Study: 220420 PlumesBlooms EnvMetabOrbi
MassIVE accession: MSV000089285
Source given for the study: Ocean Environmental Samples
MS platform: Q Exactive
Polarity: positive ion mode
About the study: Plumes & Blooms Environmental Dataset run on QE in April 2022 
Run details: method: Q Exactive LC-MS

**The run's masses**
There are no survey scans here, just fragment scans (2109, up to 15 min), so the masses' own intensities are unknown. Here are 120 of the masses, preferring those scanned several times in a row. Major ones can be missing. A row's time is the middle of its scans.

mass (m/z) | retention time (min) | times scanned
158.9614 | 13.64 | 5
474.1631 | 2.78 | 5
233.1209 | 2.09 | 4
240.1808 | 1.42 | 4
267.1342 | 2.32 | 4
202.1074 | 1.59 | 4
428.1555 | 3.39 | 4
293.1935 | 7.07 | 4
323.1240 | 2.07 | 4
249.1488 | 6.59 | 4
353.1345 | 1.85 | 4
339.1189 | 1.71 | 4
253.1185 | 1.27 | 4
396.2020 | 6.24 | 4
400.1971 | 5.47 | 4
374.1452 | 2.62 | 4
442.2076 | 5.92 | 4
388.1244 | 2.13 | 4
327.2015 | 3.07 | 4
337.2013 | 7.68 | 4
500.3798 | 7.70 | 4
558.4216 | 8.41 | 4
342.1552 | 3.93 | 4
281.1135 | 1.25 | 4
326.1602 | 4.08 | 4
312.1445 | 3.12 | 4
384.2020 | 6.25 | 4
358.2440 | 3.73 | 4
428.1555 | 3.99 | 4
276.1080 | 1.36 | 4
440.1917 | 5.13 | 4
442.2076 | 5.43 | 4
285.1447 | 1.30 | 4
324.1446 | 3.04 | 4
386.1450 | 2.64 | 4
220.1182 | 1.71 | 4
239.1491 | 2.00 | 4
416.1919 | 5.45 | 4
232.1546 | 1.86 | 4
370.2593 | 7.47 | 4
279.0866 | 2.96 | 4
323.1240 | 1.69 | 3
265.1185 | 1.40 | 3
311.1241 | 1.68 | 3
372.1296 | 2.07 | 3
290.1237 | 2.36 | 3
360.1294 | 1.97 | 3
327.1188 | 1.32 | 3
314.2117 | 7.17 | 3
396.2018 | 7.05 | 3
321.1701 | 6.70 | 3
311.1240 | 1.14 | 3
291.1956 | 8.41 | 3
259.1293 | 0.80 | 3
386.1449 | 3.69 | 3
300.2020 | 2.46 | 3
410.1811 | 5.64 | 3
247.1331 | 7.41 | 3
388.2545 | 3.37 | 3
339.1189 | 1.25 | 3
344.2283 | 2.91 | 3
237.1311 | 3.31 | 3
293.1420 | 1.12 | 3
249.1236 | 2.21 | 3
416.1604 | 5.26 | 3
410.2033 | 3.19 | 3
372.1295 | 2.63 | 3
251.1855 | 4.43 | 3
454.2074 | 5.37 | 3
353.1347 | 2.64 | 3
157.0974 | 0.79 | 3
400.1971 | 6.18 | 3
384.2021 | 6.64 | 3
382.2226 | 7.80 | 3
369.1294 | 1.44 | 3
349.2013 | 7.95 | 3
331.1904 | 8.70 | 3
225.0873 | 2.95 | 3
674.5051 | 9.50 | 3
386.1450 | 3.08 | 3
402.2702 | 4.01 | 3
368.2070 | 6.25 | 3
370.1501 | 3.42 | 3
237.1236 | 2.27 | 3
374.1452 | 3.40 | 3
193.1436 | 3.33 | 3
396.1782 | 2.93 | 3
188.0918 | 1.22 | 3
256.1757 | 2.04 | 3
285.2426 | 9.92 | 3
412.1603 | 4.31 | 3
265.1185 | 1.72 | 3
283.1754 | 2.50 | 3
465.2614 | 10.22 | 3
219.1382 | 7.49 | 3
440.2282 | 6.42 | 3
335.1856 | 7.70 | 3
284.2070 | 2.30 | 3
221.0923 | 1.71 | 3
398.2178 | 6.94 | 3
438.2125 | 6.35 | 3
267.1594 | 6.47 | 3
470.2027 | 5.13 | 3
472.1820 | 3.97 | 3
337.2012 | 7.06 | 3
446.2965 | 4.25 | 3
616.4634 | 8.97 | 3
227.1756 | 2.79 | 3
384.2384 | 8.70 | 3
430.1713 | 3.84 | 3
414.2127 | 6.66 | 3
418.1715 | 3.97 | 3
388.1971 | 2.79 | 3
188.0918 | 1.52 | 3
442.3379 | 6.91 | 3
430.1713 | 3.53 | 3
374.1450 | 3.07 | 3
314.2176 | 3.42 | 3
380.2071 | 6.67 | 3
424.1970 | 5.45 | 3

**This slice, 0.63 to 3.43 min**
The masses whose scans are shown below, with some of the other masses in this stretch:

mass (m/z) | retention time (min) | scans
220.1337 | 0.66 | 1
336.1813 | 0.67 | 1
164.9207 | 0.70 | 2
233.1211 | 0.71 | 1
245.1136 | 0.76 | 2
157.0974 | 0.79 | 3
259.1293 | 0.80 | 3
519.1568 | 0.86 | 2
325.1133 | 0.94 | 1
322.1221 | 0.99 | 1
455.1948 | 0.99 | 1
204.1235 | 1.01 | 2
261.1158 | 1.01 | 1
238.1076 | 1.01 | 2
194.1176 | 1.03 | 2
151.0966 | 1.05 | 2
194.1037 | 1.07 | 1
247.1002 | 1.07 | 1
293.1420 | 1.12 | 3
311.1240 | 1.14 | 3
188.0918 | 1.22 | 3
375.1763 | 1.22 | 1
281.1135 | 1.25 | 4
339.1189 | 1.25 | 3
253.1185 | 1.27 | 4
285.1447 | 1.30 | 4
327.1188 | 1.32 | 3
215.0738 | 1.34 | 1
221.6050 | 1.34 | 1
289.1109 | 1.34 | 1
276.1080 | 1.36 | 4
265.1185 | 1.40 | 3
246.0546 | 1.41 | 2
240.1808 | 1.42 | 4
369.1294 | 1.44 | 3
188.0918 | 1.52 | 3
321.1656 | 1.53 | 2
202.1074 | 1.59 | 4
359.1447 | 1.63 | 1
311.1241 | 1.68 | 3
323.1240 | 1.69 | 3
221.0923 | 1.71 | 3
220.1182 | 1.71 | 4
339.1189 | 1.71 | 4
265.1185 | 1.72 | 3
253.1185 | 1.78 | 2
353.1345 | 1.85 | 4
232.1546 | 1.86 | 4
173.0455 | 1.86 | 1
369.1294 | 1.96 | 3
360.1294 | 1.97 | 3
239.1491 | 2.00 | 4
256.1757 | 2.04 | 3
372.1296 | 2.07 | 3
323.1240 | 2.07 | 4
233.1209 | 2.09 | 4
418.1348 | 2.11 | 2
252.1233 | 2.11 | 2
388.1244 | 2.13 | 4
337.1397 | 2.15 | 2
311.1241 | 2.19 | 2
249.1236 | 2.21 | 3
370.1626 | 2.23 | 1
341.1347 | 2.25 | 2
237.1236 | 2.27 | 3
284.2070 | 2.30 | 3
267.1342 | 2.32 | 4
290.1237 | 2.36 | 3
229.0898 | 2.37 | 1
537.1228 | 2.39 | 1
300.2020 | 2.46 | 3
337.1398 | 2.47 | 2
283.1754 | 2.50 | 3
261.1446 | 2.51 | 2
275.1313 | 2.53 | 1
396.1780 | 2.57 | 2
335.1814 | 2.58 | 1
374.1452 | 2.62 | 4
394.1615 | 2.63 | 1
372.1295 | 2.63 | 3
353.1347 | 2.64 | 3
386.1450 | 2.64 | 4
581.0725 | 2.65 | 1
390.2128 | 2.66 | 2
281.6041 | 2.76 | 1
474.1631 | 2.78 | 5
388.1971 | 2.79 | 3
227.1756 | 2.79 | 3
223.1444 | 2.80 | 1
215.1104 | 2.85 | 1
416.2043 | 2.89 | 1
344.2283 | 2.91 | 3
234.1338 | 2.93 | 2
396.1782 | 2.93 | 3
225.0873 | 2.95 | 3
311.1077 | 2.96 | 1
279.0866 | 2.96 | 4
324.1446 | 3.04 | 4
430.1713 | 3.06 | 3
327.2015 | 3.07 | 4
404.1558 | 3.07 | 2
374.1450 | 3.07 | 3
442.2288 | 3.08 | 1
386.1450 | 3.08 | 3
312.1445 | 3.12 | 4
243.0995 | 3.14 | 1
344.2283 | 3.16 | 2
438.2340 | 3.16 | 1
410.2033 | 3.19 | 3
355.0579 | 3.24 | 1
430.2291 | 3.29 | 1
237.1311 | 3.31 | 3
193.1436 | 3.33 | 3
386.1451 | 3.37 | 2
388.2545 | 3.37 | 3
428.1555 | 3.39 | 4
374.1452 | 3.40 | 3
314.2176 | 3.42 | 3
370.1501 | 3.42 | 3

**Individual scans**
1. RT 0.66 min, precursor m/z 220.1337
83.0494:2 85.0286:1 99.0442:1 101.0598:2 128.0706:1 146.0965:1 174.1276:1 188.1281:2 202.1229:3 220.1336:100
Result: Composition C13H18NO2+; not identified further.
Peaks:
  83.0494 C5H7O+
  85.0286 C4H5O2+
  99.0442 C5H7O2+
  101.0598 C5H9O2+
  128.0706 C6H10NO2+ (C7H8 lost)
  146.0965 C10H12N+ (C3H6O2 lost)
  174.1276 C12H16N+ (CH2O2 lost)
  202.1229 C13H16NO+ (H2O lost)
  220.1336 C13H18NO2+ precursor

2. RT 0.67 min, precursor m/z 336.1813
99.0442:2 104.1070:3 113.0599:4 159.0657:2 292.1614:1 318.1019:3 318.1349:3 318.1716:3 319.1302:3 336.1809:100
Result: Losses from the precursor: H2O to 318.1716. Low-mass fragments fit 159.0657 C7H11O4+, 113.0599 C6H9O2+, 104.1070 C5H14NO+, 99.0442 C5H7O2+. Often a marker: 104.1070 (choline); isomers are possible.

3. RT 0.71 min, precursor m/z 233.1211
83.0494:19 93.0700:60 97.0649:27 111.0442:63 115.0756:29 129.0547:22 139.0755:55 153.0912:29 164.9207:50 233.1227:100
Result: Low-mass fragments fit 129.0547 C6H9O3+, 115.0756 C6H11O2+, 97.0649 C6H9O+, 83.0494 C5H7O+. Candidate ion formulas, none certain: C11H21O3S+ 0.25.

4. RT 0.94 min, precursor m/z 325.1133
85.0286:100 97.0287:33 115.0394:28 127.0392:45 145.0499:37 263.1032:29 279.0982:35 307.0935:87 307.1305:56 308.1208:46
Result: Ion formula probably C12H21O10+.

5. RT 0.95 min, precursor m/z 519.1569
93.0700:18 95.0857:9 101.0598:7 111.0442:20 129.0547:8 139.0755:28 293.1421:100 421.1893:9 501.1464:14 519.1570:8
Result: Losses from the precursor: H2O to 501.1464. Low-mass fragments fit 139.0755 C8H11O2+, 129.0547 C6H9O3+, 111.0442 C6H7O2+, 101.0598 C5H9O2+, 95.0857 C7H11+, 93.0700 C7H9+. Candidate ion formulas, none certain: C26H28N2NaO6S+ 0.22.

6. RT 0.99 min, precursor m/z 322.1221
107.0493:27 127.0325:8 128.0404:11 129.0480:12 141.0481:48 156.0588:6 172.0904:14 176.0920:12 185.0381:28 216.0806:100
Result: Candidate ion formulas, none certain: C15H20N3O3S+ 0.81. The first would be C15H19N3O3S as [M+H]+. Assuming C15H20N3O3S+: fragments: 216.0806 C8H14N3O2S+, 185.0381 C7H9N2O2S+, 172.0904 C7H14N3S+, 156.0588 C6H10N3S+, 141.0481 C6H9N2S+, 129.0480 C5H9N2S+, 127.0325 C5H7N2S+, 107.0493 C7H7O+.

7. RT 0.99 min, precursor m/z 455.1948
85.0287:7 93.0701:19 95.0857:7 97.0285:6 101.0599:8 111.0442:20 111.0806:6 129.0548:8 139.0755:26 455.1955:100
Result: Low-mass fragments fit 139.0755 C8H11O2+, 129.0548 C6H9O3+, 111.0806 C7H11O+, 111.0442 C6H7O2+, 101.0599 C5H9O2+, 97.0285 C5H5O2+, 95.0857 C7H11+, 93.0701 C7H9+, 85.0287 C4H5O2+. Candidate ion formulas, none certain: C19H35O10S+ 0.13.

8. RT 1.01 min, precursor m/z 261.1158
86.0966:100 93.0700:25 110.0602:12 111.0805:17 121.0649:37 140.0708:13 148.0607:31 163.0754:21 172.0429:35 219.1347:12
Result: Low-mass fragments fit 148.0607 C5H10NO4+, 111.0805 C7H11O+, 93.0700 C7H9+.

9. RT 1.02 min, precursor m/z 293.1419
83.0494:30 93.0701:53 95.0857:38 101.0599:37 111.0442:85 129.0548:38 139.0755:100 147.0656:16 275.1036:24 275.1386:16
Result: Low-mass fragments fit 147.0656 C6H11O4+, 129.0548 C6H9O3+, 101.0599 C5H9O2+, 95.0857 C7H11+, 93.0701 C7H9+, 83.0494 C5H7O+.

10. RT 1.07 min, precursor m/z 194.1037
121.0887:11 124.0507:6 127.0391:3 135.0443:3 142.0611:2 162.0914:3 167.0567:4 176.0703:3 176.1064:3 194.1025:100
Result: Low-mass fragments fit 124.0507 C5H6N3O+.

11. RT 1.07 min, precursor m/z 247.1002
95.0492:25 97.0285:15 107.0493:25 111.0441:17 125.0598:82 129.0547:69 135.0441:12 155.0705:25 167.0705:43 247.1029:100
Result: Low-mass fragments fit 155.0705 C8H11O3+, 129.0547 C6H9O3+, 125.0598 C7H9O2+, 111.0441 C6H7O2+, 97.0285 C5H5O2+, 95.0492 C6H7O+. Candidate ion formulas, none certain: C11H19O4S+ 0.47.

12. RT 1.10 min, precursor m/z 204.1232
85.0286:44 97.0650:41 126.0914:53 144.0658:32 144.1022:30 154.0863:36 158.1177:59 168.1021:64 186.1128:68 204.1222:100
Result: Composition C9H18NO4+; not identified further.
Peaks:
  85.0286 C4H5O2+
  97.0650 C6H9O+
  126.0914 C7H12NO+ (C2H6O3 lost)
  144.0658 C6H10NO3+ (C3H8O lost)
  144.1022 C7H14NO2+ (C2H4O2 lost)
  154.0863 C8H12NO2+
  158.1177 C8H16NO2+ (CH2O2 lost)
  168.1021 C9H14NO2+ (2 H2O lost)
  186.1128 C9H16NO3+ (H2O lost)
  204.1222 C9H18NO4+ precursor

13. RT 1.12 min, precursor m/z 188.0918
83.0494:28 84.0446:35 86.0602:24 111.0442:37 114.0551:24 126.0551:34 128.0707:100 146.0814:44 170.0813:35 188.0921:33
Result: Composition C8H14NO4+; not identified further. Class: Organooxygen compounds. Possibly formed in the source.
Peaks:
  83.0494 C5H7O+
  84.0446 C4H6NO+
  86.0602 C4H8NO+
  111.0442 C6H7O2+ (C2H7NO2 lost)
  114.0551 C5H8NO2+ (C3H6O2 lost)
  126.0551 C6H8NO2+ (C2H6O2 lost)
  128.0707 C6H10NO2+ (C2H4O2 lost)
  146.0814 C6H12NO3+ (C2H2O lost)
  170.0813 C8H12NO3+ (H2O lost)
  188.0921 C8H14NO4+ precursor

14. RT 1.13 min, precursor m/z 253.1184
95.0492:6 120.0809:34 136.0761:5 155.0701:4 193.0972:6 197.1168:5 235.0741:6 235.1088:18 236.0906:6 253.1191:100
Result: Ion C12H17N2O4+, likely [M+H]+ of C12H16N2O4; structure open.
Peaks:
  95.0492 C6H7O+
  120.0809 C8H10N+
  136.0761 C8H10NO+
  155.0701 C8H11O3+ (C4H6N2O lost)
  193.0972 C10H13N2O2+ (C2H4O2 lost)
  197.1168 C11H17O3+ (CN2O lost)
  235.1088 C12H15N2O3+ (H2O lost)
  253.1191 C12H17N2O4+ precursor
Candidates for C12H16N2O4 [M+H]+, with the chance of each:
  H-Phe-Ser-OH, NC(Cc1ccccc1)C(=O)NC(CO)C(=O)O, p=6%
  H-Beta-Ala-Tyr-OH, NCCC(=O)NC(Cc1ccc(O)cc1)C(=O)O, p=4%
  something else, p=90%

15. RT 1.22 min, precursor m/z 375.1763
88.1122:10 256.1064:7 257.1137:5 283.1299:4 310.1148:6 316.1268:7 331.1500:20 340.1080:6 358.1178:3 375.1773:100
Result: Low-mass fragments fit 88.1122 C5H14N+. Candidate ion formulas, none certain: C16H27N2O8+ 0.34.

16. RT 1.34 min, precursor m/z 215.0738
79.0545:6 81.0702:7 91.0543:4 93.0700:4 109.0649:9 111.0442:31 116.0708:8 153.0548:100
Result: Candidate ion formulas, none certain: C10H15O3S+ 0.62. The first would be C10H14O3S as [M+H]+. Assuming C10H15O3S+: fragments: 153.0548 C8H9O3+, 111.0442 C6H7O2+, 109.0649 C7H9O+, 93.0700 C7H9+, 81.0702 C6H9+, 79.0545 C6H7+.

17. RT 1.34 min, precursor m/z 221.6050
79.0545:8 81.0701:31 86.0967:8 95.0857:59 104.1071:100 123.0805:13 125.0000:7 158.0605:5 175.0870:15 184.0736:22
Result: Not annotated.

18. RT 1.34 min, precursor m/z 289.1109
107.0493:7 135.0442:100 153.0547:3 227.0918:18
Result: Candidate ion formulas, none certain: C13H21O5S+ 0.69. The first would be C13H20O5S as [M+H]+. Assuming C13H21O5S+: assigned ions: 227.0918 C11H15O5+, 135.0442 C8H7O2+, 107.0493 C7H7O+.

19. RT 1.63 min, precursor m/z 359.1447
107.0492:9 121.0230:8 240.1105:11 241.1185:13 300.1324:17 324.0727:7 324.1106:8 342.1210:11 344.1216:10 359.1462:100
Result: Ion formula probably C15H23N2O8+. Another ion of the same compound would help confirm this.
Peaks:
  107.0492 C7H7O+
  240.1105 C11H16N2O4+•
  241.1185 C11H17N2O4+
  300.1324 C13H20N2O6+•
  344.1216 C14H20N2O8+•
  359.1462 C15H23N2O8+ precursor

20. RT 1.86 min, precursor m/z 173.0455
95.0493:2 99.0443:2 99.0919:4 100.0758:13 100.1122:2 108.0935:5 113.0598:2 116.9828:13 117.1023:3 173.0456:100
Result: Losses from the precursor: C4H8 to 116.9828, C2H2O3 to 99.0443. Low-mass fragments fit 113.0598 C6H9O2+, 99.0443 C5H7O2+, 95.0493 C6H7O+.

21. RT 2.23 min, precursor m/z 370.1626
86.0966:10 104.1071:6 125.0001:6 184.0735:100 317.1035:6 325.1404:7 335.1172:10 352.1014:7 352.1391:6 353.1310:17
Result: A weak lead: LPC 6:1;O, C14H28NO8P, [M+H]+.
Peaks:
  86.0966 C5H12N+
  104.1071 C5H14NO+
  125.0001 C2H6O4P+
  184.0735 C5H15NO4P+

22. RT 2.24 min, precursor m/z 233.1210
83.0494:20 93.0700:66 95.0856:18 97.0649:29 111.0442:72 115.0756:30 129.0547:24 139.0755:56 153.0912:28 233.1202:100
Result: Candidate ion formulas, none certain: C11H21O3S+ 0.67. Assuming C11H21O3S+: peaks explained: 153.0912 C9H13O2+, 139.0755 C8H11O2+, 129.0547 C6H9O3+, 115.0756 C6H11O2+, 111.0442 C6H7O2+, 97.0649 C6H9O+, 95.0856 C7H11+, 93.0700 C7H9+, 83.0494 C5H7O+.

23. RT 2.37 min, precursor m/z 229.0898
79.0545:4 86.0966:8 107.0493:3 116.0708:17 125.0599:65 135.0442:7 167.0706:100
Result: Low-mass fragments fit 167.0706 C9H11O3+, 125.0599 C7H9O2+.

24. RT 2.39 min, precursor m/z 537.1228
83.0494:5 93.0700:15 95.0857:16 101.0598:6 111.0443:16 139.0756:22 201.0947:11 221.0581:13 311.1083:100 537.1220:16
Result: Low-mass fragments fit 139.0756 C8H11O2+, 111.0443 C6H7O2+, 101.0598 C5H9O2+, 95.0857 C7H11+, 93.0700 C7H9+, 83.0494 C5H7O+.

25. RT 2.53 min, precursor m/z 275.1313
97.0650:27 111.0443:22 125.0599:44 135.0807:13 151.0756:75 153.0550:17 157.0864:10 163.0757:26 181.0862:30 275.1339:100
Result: Candidate ion formulas, none certain: C13H23O4S+ 0.78. The first would be C13H22O4S as [M+H]+. Assuming C13H23O4S+: assigned ions: 181.0862 C10H13O3+, 163.0757 C10H11O2+, 157.0864 C8H13O3+, 153.0550 C8H9O3+, 151.0756 C9H11O2+, 135.0807 C9H11O+, 125.0599 C7H9O2+, 111.0443 C6H7O2+, 97.0650 C6H9O+.

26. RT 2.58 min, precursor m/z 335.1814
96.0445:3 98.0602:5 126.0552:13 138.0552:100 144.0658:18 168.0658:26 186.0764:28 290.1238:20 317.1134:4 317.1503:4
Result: Ion formula probably C14H27N2O7+. Class: Organooxygen compounds.
Peaks:
  98.0602 C5H8NO+
  126.0552 C6H8NO2+
  138.0552 C7H8NO2+
  144.0658 C6H10NO3+
  168.0658 C8H10NO3+
  186.0764 C8H12NO4+
  290.1238 C12H20NO7+ (C2H7N lost)

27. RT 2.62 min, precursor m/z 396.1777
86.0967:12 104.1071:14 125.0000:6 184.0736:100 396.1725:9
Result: A weak lead: LPC 8:2;O, C16H30NO8P, [M+H]+.
Peaks:
  86.0967 C5H12N+
  104.1071 C5H14NO+
  125.0000 C2H6O4P+
  184.0736 C5H15NO4P+

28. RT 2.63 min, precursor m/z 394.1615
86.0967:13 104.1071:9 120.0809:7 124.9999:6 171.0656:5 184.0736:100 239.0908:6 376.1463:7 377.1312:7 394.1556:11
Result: Candidate ion formulas, none certain: C18H24N3O7+ 0.70. The first would be C18H23N3O7 as [M+H]+. Assuming C18H24N3O7+: assigned ions: 239.0908 C12H15O5+, 171.0656 C8H11O4+, 120.0809 C8H10N+, 104.1071 C5H14NO+, 86.0967 C5H12N+.

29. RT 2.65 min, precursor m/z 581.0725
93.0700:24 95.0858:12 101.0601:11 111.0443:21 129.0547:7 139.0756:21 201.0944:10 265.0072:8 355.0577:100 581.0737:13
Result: Low-mass fragments fit 139.0756 C8H11O2+, 129.0547 C6H9O3+, 111.0443 C6H7O2+, 101.0601 C5H9O2+, 95.0858 C7H11+, 93.0700 C7H9+.

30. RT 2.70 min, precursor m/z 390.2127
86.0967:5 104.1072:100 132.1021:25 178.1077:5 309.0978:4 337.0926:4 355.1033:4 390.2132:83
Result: Ion formula probably C18H32NO8+. The call may need more than this one scan.
Peaks:
  178.1077 C7H16NO4+
  390.2132 C18H32NO8+ precursor

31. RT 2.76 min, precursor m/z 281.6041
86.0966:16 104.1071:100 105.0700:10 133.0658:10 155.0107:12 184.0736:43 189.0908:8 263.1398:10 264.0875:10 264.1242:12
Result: Unknown.

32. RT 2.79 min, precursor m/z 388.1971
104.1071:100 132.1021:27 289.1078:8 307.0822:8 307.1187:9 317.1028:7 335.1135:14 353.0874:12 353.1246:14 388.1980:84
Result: Ion formula probably C18H30NO8+. The call may need more than this one scan.
Peaks:
  289.1078 C16H17O5+
  307.1187 C16H19O6+
  388.1980 C18H30NO8+ precursor

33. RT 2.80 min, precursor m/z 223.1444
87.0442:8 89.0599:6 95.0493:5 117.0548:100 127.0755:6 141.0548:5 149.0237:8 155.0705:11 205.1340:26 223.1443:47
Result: Ion formula probably C12H19N2O2+. Some main peaks are unassigned, so the spectrum may be mixed.

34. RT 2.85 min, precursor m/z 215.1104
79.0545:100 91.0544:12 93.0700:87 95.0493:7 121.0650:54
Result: Ion formula probably C11H19O2S+.
Peaks:
  79.0545 C6H7+
  91.0544 C7H7+
  93.0700 C7H9+
  95.0493 C6H7O+
  121.0650 C8H9O+

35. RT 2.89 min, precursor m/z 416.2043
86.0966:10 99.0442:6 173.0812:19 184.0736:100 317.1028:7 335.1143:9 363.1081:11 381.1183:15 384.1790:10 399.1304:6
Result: Ion formula probably C16H35NO9P+.
Peaks:
  86.0966 C5H12N+
  99.0442 C5H7O2+
  173.0812 C8H13O4+
  184.0736 C5H15NO4P+
  384.1790 C15H31NO8P+ (CH4O lost)

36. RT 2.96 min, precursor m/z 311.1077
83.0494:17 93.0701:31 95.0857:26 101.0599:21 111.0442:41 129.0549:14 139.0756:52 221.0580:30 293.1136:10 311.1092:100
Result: Low-mass fragments fit 139.0756 C8H11O2+, 129.0549 C6H9O3+, 111.0442 C6H7O2+, 101.0599 C5H9O2+, 95.0857 C7H11+, 93.0701 C7H9+, 83.0494 C5H7O+. Candidate ion formulas, none certain: C19H16FO3+ 0.22.

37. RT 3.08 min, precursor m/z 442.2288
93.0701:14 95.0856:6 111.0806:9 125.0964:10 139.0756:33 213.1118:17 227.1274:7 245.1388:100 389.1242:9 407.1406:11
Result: Ion C18H36NO11+, likely [M+NH4]+ of C18H32O11; structure open.
Peaks:
  93.0701 C7H9+
  95.0856 C7H11+
  111.0806 C7H11O+
  125.0964 C8H13O+
  139.0756 C8H11O2+
  213.1118 C11H17O4+
  227.1274 C12H19O4+
  245.1388 C12H21O5+

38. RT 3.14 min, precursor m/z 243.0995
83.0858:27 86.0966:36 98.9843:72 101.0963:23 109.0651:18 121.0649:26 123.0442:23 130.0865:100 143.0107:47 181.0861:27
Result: Low-mass fragments fit 130.0865 C6H12NO2+, 123.0442 C7H7O2+, 121.0649 C8H9O+, 109.0651 C7H9O+, 101.0963 C6H13O+, 86.0966 C5H12N+, 83.0858 C6H11+. Often a marker: 86.0966 (leucine or isoleucine immonium); isomers are possible.

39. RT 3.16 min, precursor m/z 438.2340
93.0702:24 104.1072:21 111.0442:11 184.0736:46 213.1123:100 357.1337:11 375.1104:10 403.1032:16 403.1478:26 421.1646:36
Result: Low-mass fragments fit 111.0442 C6H7O2+, 104.1072 C5H14NO+, 93.0702 C7H9+. Often a marker: 104.1072 (choline); isomers are possible.

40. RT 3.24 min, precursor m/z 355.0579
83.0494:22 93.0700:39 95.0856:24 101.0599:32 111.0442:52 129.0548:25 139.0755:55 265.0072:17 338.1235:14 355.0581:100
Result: Low-mass fragments fit 139.0755 C8H11O2+, 129.0548 C6H9O3+, 111.0442 C6H7O2+, 101.0599 C5H9O2+, 95.0856 C7H11+, 93.0700 C7H9+, 83.0494 C5H7O+. Candidate ion formulas, none certain: C16H16ClO7+ 0.16.

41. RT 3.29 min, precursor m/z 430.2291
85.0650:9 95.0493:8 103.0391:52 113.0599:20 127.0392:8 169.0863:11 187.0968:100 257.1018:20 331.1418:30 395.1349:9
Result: Low-mass fragments fit 169.0863 C9H13O3+, 127.0392 C6H7O3+, 113.0599 C6H9O2+, 103.0391 C4H7O3+, 95.0493 C6H7O+, 85.0650 C5H9O+.

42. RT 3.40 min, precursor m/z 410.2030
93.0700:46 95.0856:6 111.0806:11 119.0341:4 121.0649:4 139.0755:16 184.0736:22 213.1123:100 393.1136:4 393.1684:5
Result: Low-mass fragments fit 139.0755 C8H11O2+, 111.0806 C7H11O+, 95.0856 C7H11+, 93.0700 C7H9+. Candidate ion formulas, none certain: C17H32NO10+ 0.31.

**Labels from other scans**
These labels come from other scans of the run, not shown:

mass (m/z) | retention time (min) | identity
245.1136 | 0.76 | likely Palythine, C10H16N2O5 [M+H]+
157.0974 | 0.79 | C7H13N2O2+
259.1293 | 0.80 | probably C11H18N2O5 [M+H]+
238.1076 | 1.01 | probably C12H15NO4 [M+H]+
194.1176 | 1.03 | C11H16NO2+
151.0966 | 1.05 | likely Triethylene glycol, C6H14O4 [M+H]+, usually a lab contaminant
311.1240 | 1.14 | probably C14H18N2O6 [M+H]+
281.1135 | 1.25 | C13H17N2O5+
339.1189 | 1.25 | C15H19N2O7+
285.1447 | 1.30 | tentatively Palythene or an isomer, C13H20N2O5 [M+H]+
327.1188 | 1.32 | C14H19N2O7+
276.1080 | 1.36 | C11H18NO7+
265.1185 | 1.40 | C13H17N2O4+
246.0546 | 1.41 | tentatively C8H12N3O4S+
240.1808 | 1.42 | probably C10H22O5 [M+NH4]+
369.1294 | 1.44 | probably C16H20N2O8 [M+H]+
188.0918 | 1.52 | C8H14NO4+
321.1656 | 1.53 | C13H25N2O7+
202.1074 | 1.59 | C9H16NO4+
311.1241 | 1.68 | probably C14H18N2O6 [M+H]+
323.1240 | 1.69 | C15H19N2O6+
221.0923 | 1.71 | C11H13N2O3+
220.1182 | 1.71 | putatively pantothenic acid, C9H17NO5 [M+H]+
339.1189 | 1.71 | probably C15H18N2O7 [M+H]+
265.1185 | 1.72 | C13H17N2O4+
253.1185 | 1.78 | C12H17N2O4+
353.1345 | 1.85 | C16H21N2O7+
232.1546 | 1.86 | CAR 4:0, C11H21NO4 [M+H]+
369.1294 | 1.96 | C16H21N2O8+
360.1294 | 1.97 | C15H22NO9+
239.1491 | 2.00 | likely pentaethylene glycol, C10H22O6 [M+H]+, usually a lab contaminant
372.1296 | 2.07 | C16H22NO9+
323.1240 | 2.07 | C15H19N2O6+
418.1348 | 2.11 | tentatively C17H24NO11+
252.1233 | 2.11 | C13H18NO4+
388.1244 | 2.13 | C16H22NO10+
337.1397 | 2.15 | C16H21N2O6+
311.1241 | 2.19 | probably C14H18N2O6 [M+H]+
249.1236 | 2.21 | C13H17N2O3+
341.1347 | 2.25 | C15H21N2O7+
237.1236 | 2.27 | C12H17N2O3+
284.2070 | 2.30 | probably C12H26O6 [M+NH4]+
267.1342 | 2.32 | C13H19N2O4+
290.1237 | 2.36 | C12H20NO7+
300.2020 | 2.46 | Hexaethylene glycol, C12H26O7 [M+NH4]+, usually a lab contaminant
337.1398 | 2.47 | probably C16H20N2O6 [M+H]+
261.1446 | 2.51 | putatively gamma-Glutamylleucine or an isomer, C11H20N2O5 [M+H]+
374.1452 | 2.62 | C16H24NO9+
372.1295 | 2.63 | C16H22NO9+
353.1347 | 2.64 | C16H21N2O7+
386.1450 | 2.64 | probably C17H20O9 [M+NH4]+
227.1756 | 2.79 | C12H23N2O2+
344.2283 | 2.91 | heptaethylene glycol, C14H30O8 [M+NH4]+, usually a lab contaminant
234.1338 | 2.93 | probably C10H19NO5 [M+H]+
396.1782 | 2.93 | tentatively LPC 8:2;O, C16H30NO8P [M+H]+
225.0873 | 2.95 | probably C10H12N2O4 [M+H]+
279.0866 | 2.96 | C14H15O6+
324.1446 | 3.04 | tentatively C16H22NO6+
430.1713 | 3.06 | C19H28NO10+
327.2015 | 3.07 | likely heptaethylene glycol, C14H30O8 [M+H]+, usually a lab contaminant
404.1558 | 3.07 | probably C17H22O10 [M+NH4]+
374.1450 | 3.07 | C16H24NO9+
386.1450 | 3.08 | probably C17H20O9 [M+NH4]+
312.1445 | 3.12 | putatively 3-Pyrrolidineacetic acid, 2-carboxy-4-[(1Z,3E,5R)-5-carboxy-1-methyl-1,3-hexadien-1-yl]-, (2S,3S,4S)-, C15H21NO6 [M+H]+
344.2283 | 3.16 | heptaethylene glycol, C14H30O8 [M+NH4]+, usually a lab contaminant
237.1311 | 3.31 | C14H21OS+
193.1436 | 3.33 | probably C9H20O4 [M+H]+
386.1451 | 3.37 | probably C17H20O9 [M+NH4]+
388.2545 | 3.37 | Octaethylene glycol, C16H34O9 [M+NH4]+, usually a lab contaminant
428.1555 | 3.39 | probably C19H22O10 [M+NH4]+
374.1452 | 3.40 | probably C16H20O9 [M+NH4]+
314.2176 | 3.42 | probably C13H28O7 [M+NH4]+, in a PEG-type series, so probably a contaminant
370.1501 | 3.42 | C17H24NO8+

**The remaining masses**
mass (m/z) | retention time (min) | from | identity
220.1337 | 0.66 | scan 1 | C13H18NO2+
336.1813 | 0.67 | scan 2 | unassigned
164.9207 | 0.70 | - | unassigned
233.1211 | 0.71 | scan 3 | unassigned
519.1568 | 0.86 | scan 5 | unassigned
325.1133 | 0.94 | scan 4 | tentatively C12H21O10+
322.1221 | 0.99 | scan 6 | unassigned
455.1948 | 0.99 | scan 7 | unassigned
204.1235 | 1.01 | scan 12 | C9H18NO4+
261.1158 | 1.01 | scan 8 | unassigned
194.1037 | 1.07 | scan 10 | unassigned
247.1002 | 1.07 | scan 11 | unassigned
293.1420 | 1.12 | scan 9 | unassigned
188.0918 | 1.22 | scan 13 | C8H14NO4+
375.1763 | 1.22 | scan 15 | unassigned
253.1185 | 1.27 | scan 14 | probably C12H16N2O4 [M+H]+
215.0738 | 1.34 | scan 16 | unassigned
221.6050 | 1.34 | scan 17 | unassigned
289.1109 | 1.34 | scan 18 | unassigned
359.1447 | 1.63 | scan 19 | tentatively C15H23N2O8+
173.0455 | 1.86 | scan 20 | unassigned
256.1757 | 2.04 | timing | probably [M+NH4]+ of the molecule that gives 239.1491 (likely pentaethylene glycol), usually a lab contaminant
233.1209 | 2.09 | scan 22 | unassigned
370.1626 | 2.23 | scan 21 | tentatively LPC 6:1;O, C14H28NO8P [M+H]+
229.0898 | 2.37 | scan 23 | unassigned
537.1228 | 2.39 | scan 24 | unassigned
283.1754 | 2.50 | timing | probably [M+H]+ of the molecule that gives 300.2020 (Hexaethylene glycol), usually a lab contaminant
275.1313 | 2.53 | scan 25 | unassigned
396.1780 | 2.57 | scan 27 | tentatively LPC 8:2;O, C16H30NO8P [M+H]+
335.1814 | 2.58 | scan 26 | tentatively C14H27N2O7+
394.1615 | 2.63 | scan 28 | unassigned
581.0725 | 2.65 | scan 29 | unassigned
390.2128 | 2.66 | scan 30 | tentatively C18H32NO8+
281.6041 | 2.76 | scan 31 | unassigned
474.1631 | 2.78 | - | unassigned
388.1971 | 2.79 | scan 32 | tentatively C18H30NO8+
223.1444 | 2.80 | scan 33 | tentatively C12H19N2O2+ (the spectrum may be mixed)
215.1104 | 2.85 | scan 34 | tentatively C11H19O2S+
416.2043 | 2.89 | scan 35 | tentatively C16H35NO9P+
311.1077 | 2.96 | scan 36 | unassigned
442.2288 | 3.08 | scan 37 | probably C18H32O11 [M+NH4]+
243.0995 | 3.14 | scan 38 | unassigned
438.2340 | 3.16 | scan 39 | unassigned
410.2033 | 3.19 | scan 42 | unassigned
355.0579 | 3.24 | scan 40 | unassigned
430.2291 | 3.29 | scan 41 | unassigned

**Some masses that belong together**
- At 2.00 min, 2 masses probably come from one molecule, likely pentaethylene glycol (C10H22O6), usually a lab contaminant: 239.1491 [M+H]+ and 256.1757 [M+NH4]+.
- At 2.46 min, 2 masses probably come from one molecule, Hexaethylene glycol (C12H26O7), usually a lab contaminant: 300.2020 [M+NH4]+ and 283.1754 [M+H]+.